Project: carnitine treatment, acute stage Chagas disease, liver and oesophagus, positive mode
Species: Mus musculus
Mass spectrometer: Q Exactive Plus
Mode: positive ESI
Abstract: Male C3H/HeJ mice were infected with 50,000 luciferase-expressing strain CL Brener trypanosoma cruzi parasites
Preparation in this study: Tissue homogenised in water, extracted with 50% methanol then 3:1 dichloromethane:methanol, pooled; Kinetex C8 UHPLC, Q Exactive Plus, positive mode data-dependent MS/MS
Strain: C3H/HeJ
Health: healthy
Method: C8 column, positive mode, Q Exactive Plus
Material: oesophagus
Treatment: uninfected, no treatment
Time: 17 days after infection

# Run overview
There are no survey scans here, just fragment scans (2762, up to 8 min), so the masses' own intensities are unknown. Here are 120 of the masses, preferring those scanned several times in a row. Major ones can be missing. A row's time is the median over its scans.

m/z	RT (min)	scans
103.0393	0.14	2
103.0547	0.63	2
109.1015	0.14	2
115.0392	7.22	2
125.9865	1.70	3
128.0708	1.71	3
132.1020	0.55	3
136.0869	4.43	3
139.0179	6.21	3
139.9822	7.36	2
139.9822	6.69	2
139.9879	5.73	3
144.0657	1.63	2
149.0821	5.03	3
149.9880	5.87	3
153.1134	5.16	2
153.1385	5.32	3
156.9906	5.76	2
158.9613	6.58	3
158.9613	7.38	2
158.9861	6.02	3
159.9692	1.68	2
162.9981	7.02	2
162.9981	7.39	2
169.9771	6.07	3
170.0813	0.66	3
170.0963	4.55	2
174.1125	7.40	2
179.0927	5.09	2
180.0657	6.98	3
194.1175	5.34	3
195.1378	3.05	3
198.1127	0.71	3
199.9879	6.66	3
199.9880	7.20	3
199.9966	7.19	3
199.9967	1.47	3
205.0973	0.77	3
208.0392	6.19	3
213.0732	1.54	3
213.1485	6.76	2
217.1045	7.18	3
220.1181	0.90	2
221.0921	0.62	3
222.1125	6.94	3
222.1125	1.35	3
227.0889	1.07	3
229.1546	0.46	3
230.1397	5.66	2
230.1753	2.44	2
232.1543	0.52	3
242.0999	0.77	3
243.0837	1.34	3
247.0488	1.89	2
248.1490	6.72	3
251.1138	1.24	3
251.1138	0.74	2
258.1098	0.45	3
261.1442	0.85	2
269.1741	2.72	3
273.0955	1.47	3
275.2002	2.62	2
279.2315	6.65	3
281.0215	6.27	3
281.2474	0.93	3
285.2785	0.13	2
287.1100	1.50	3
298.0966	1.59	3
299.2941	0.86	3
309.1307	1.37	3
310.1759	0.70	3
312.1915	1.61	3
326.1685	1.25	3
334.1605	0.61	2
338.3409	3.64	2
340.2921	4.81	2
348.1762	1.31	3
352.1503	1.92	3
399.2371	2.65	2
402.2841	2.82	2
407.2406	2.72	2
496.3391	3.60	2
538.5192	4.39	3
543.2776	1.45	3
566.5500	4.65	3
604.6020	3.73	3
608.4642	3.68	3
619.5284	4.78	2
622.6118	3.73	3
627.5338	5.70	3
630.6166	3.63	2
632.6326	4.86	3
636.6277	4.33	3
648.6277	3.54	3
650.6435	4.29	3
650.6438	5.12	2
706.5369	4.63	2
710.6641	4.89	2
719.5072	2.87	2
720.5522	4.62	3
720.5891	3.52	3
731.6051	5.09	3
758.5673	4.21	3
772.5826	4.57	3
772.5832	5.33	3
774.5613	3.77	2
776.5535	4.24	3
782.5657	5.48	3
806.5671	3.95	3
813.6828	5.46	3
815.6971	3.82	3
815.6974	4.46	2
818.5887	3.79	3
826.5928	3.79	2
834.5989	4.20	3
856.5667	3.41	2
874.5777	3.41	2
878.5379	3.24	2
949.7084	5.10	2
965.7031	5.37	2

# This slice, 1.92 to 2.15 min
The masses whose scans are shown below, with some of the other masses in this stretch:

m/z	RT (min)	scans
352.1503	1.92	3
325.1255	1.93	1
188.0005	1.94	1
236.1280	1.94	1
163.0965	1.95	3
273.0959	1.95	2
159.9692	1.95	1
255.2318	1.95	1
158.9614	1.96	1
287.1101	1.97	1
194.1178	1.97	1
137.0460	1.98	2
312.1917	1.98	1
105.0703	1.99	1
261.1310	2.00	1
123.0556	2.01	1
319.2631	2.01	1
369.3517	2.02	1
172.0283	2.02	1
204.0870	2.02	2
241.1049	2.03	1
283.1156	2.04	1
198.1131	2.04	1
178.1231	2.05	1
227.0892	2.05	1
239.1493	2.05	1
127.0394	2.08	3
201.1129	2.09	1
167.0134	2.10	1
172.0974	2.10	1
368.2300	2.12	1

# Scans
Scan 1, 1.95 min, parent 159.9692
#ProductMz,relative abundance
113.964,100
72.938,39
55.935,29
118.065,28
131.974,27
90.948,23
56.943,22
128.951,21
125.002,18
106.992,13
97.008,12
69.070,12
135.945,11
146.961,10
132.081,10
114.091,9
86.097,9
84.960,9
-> Likely iron adduct ion: FeC3H6NO3+.

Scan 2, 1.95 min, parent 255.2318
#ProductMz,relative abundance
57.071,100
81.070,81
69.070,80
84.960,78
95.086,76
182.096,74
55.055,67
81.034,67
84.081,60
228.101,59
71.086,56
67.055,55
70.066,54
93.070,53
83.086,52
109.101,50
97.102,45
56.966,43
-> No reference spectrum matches. Formula: undetermined. By mass alone: 109.101 C8H13+, 97.102 C7H13+, 95.086 C7H11+, 83.086 C6H11+, 81.070 C6H9+, 71.086 C5H11+, 69.070 C5H9+, 67.055 C5H7+, 57.071 C4H9+, 55.055 C4H7+.

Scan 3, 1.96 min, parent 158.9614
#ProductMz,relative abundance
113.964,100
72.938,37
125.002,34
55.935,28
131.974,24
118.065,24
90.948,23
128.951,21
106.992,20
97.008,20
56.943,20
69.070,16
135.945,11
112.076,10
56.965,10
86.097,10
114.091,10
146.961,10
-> Likely salt cluster ion.

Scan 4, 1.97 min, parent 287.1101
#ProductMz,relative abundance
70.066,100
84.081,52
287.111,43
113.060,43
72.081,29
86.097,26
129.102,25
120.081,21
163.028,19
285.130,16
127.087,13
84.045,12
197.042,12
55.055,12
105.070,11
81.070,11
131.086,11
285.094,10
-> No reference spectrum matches. Formula candidates: C9H15N6O5+, score 0.42. By mass alone: 131.086 C10H11+, 129.102 C6H13N2O+, 127.087 C6H11N2O+, 120.081 C8H10N+, 113.060 C6H9O2+, 105.070 C8H9+, 86.097 C5H12N+, 84.081 C5H10N+, 84.045 C4H6NO+, 81.070 C6H9+, 72.081 C4H10N+, 70.066 C4H8N+, 55.055 C4H7+. Possible markers: 120.081 (phenylalanine immonium), 86.097 (leucine or isoleucine immonium), 84.081 (lysine or pipecolate immonium).

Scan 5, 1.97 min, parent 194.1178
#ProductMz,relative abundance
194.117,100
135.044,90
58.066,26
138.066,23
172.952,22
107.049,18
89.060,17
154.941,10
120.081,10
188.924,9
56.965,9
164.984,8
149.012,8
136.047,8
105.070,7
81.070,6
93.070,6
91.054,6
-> Ion formula C11H16NO2+; adduct and structure open.
Annotated peaks:
58.066 C3H8N+
81.070 C6H9+
91.054 C7H7+
93.070 C7H9+
105.070 C8H9+
107.049 C7H7O+
120.081 C8H10N+
135.044 C8H7O2+
194.117 precursor

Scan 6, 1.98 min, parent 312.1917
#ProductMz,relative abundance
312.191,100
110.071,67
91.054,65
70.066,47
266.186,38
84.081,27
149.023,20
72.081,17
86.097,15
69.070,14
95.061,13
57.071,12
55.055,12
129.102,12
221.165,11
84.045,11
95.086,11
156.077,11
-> C15H26N3O4+; most likely C15H25N3O4 as [M+H]+. No structure assigned.
Annotated peaks:
55.055 C4H7+
57.071 C4H9+
69.070 C5H9+
70.066 C4H8N+
72.081 C4H10N+
84.045 C4H6NO+
84.081 C5H10N+
86.097 C5H12N+
91.054 C7H7+
95.061 C5H7N2+
95.086 C7H11+
110.071 C5H8N3+
129.102 C6H13N2O+
149.023 C8H5O3+
156.077 C6H10N3O2+
221.165 C13H21N2O+
266.186 C14H24N3O2+
312.191 precursor
Structure candidates for C15H25N3O4 [M+H]+, most likely first:
O=C(CCCCCCCCO)NC(Cc1cnc[nH]1)C(=O)O (in silico) 7%
CCCCCCCC(O)C(=O)NC(Cc1cnc[nH]1)C(=O)O (in silico) 6%
not listed 87%

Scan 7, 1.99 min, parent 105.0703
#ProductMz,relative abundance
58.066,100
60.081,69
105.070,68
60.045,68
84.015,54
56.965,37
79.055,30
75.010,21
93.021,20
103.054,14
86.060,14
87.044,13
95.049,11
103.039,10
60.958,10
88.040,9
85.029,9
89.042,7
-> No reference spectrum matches. Formula: undetermined. By mass alone: 103.054 C8H7+, 79.055 C6H7+.

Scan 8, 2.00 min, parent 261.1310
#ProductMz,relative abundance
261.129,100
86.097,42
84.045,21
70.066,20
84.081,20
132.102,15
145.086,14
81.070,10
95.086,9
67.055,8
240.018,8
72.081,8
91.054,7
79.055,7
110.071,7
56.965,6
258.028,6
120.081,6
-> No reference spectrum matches. Formula: undetermined. By mass alone: 120.081 C8H10N+, 110.071 C5H8N3+, 95.086 C7H11+, 91.054 C7H7+, 86.097 C5H12N+, 84.081 C5H10N+, 84.045 C4H6NO+, 81.070 C6H9+, 79.055 C6H7+, 72.081 C4H10N+, 70.066 C4H8N+, 67.055 C5H7+. Possible markers: 110.071 (histidine immonium), 91.054 (benzyl or tropylium), 86.097 (leucine or isoleucine immonium).

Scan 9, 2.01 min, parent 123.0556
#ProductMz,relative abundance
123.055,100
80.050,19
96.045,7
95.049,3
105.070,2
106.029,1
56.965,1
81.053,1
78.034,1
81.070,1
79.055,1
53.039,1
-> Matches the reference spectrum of Nicotinamide. Formula C6H6N2O, ion [M+H]+, structure NC(=O)c1cccnc1. The spectrum does not separate it from Isonicotinamide (NC(=O)c1ccncc1).
Annotated peaks:
53.039 C4H5+
78.034 C5H4N+
80.050 C5H6N+
96.045 C5H6NO+
106.029 C6H4NO+
123.055 precursor

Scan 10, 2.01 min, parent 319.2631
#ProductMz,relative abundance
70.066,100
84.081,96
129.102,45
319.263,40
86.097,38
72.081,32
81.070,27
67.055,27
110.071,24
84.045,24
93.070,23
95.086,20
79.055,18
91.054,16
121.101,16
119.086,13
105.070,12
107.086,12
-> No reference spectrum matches. Formula: undetermined. By mass alone: 119.086 C9H11+, 110.071 C5H8N3+, 107.086 C8H11+, 105.070 C8H9+, 95.086 C7H11+, 93.070 C7H9+, 91.054 C7H7+, 86.097 C5H12N+, 84.081 C5H10N+, 84.045 C4H6NO+, 81.070 C6H9+, 79.055 C6H7+, 72.081 C4H10N+, 70.066 C4H8N+, 67.055 C5H7+. Possible markers: 110.071 (histidine immonium), 91.054 (benzyl or tropylium), 86.097 (leucine or isoleucine immonium).

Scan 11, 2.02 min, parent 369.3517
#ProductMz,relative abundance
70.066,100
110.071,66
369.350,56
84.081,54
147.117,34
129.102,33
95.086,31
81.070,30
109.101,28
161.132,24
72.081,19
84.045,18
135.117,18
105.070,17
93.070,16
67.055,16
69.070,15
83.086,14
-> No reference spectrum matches. Formula: undetermined. By mass alone: 161.132 C12H17+, 147.117 C11H15+, 135.117 C10H15+, 110.071 C5H8N3+, 109.101 C8H13+, 105.070 C8H9+, 95.086 C7H11+, 93.070 C7H9+, 84.081 C5H10N+, 84.045 C4H6NO+, 83.086 C6H11+, 81.070 C6H9+, 72.081 C4H10N+, 70.066 C4H8N+, 69.070 C5H9+, 67.055 C5H7+. Possible markers: 110.071 (histidine immonium), 84.081 (lysine or pipecolate immonium), 84.045 (glutamate or glutamine fragment).

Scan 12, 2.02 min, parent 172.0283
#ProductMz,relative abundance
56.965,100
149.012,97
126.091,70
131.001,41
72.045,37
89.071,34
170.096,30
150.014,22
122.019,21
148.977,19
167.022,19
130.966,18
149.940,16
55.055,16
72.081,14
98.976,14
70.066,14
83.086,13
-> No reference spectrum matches. Formula: undetermined. By mass alone: 55.055 C4H7+.

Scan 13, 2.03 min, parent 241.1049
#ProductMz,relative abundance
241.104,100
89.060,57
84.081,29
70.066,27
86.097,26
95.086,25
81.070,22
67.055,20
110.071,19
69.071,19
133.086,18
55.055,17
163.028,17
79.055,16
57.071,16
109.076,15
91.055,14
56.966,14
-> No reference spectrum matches. Formula: undetermined. By mass alone: 133.086 C6H13O3+, 110.071 C5H8N3+, 109.076 C6H9N2+, 95.086 C7H11+, 91.055 C7H7+, 89.060 C4H9O2+, 86.097 C5H12N+, 84.081 C5H10N+, 81.070 C6H9+, 79.055 C6H7+, 70.066 C4H8N+, 69.071 C5H9+, 67.055 C5H7+, 57.071 C4H9+, 55.055 C4H7+. Possible markers: 133.086 (polyethylene glycol unit), 110.071 (histidine immonium), 91.055 (benzyl or tropylium).

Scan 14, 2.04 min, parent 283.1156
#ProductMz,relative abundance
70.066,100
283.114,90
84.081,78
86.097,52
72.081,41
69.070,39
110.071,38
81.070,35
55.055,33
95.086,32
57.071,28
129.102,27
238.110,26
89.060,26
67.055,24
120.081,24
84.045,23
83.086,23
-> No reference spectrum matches. Formula: undetermined. By mass alone: 129.102 C6H13N2O+, 120.081 C8H10N+, 110.071 C5H8N3+, 95.086 C7H11+, 89.060 C4H9O2+, 86.097 C5H12N+, 84.081 C5H10N+, 84.045 C4H6NO+, 83.086 C6H11+, 81.070 C6H9+, 72.081 C4H10N+, 70.066 C4H8N+, 69.070 C5H9+, 67.055 C5H7+, 57.071 C4H9+, 55.055 C4H7+. Possible markers: 120.081 (phenylalanine immonium), 110.071 (histidine immonium), 89.060 (polyethylene glycol unit).

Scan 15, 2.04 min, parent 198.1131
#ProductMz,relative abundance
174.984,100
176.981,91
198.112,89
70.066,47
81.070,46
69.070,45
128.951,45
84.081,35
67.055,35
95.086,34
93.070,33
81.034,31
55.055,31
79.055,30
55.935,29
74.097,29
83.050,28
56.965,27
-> Ion formula C10H16NO3+; adduct and structure open.
Annotated peaks:
55.055 C4H7+
67.055 C5H7+
69.070 C5H9+
70.066 C4H8N+
74.097 C4H12N+
79.055 C6H7+
81.034 C5H5O+
81.070 C6H9+
83.050 C5H7O+
84.081 C5H10N+
93.070 C7H9+
95.086 C7H11+
198.112 precursor
Structure candidates for C10H12O3 [M+NH4]+, most likely first:
Coniferyl alcohol, COc1cc(C=CCO)ccc1O 11%
not listed 89%

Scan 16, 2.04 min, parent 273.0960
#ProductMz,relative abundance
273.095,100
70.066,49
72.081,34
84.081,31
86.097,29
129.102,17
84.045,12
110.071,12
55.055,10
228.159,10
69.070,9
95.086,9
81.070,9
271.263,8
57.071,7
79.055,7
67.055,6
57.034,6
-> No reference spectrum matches. Formula: undetermined. By mass alone: 110.071 C5H8N3+, 95.086 C7H11+, 86.097 C5H12N+, 84.081 C5H10N+, 84.045 C4H6NO+, 81.070 C6H9+, 79.055 C6H7+, 72.081 C4H10N+, 70.066 C4H8N+, 69.070 C5H9+, 67.055 C5H7+, 57.071 C4H9+, 57.034 C3H5O+, 55.055 C4H7+. Possible markers: 110.071 (histidine immonium), 86.097 (leucine or isoleucine immonium), 84.081 (lysine or pipecolate immonium).

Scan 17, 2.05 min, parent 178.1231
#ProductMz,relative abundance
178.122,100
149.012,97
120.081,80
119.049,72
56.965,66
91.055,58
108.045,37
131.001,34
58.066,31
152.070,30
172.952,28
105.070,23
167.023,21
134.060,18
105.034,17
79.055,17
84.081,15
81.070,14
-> Ion formula probably C11H16NO+. This scan alone may not settle the call.
Annotated peaks:
58.066 C3H8N+
79.055 C6H7+
81.070 C6H9+
84.081 C5H10N+
91.055 C7H7+
105.034 C7H5O+
105.070 C8H9+
108.045 C6H6NO+
119.049 C8H7O+
120.081 C8H10N+
134.060 C8H8NO+
178.122 precursor

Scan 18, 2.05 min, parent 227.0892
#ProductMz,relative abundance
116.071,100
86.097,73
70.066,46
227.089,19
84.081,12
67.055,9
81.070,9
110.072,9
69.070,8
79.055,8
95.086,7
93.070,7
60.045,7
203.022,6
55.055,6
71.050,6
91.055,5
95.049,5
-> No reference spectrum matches. Formula: undetermined. By mass alone: 116.071 C5H10NO2+, 110.072 C5H8N3+, 95.086 C7H11+, 91.055 C7H7+, 84.081 C5H10N+, 81.070 C6H9+, 71.050 C4H7O+, 70.066 C4H8N+, 69.070 C5H9+, 67.055 C5H7+, 60.045 C2H6NO+, 55.055 C4H7+. Possible markers: 70.066 (proline immonium).

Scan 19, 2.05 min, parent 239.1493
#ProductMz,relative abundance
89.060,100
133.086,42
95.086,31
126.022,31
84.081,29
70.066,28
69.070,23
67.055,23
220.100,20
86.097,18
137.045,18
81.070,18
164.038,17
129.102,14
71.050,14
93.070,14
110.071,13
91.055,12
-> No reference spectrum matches. Formula: undetermined. By mass alone: 110.071 C5H8N3+, 89.060 C4H9O2+, 86.097 C5H12N+, 84.081 C5H10N+, 70.066 C4H8N+. Possible markers: 89.060 (polyethylene glycol unit), 86.097 (leucine or isoleucine immonium), 84.081 (lysine or pipecolate immonium).

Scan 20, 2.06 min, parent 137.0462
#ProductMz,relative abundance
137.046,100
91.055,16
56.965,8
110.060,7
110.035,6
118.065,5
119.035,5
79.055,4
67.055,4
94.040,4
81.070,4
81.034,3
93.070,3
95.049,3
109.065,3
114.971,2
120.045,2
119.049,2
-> C5H5N4O+; most likely C5H4N4O as [M+H]+. No structure assigned.

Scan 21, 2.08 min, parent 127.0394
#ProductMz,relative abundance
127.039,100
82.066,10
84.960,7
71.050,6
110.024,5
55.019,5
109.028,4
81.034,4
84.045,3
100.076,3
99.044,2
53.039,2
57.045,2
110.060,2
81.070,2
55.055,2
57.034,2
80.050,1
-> Ion formula probably C6H7O3+.

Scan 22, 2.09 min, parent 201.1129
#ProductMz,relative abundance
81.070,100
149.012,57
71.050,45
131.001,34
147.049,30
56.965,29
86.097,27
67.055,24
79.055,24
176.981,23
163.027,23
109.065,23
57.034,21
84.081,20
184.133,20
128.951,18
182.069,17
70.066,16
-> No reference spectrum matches. Formula: undetermined. By mass alone: 109.065 C7H9O+, 84.081 C5H10N+, 81.070 C6H9+, 79.055 C6H7+, 71.050 C4H7O+, 70.066 C4H8N+, 67.055 C5H7+, 57.034 C3H5O+. Possible markers: 84.081 (lysine or pipecolate immonium), 70.066 (proline immonium).

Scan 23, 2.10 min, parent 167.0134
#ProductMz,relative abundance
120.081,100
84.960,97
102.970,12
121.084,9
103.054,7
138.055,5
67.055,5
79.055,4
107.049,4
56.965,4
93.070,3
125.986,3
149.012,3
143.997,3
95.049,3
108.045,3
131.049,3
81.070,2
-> Likely calcium adduct ion: CaC5H7N2O2+. This scan alone may not settle the call.

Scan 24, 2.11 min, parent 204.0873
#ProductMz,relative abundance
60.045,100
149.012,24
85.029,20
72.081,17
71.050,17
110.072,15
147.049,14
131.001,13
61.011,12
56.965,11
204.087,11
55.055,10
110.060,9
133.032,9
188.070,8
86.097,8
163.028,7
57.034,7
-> C8H14NO5+; most likely C8H13NO5 as [M+H]+. No structure assigned.
Annotated peaks:
55.055 C4H7+
57.034 C3H5O+
60.045 C2H6NO+
71.050 C4H7O+
72.081 C4H10N+
85.029 C4H5O2+
86.097 C5H12N+
110.060 C6H8NO+
204.087 precursor

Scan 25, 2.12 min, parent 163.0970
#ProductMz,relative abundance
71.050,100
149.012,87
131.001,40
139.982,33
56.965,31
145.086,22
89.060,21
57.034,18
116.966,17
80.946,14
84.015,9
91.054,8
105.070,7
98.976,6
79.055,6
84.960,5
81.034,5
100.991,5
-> C7H15O4+; most likely C7H14O4 as [M+H]+. No structure assigned. Much of the strong signal is not assigned to this ion.

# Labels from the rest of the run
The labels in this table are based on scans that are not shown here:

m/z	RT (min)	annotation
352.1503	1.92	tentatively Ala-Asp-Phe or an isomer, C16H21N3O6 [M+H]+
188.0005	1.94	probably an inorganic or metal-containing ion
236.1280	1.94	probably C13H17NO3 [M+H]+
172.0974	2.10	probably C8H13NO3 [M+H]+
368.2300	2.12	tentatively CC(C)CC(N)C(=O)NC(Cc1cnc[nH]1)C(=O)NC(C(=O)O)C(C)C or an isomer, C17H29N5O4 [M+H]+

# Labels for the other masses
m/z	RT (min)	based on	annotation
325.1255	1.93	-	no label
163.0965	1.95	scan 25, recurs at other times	probably C7H14O4 [M+H]+ (the spectrum may be mixed) (perhaps background, or a peak's tail)
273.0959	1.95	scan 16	no label
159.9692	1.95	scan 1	probably an iron adduct ion
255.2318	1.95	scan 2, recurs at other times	no label (perhaps background, or a peak's tail)
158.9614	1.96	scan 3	probably a salt cluster ion
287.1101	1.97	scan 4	no label
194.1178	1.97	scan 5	C11H16NO2+
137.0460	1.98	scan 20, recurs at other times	probably C5H4N4O [M+H]+ (perhaps background, or a peak's tail)
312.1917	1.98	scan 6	probably C15H25N3O4 [M+H]+
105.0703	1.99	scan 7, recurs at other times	no label (perhaps background, or a peak's tail)
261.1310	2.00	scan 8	no label
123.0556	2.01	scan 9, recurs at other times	putatively Nicotinamide or an isomer, C6H6N2O [M+H]+ (perhaps background, or a peak's tail)
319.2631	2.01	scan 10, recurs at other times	no label (perhaps background, or a peak's tail)
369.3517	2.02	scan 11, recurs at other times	no label (perhaps background, or a peak's tail)
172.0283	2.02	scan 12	no label
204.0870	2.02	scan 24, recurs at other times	probably C8H13NO5 [M+H]+ (perhaps background, or a peak's tail)
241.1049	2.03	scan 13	no label
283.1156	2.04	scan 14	no label
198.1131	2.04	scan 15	C10H16NO3+
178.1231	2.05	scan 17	tentatively C11H16NO+
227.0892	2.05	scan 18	no label
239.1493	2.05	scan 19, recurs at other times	no label (perhaps background, or a peak's tail)
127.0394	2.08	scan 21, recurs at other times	tentatively C6H7O3+ (perhaps background, or a peak's tail)
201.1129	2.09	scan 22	no label
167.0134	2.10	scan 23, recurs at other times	probably a calcium adduct ion (perhaps background, or a peak's tail)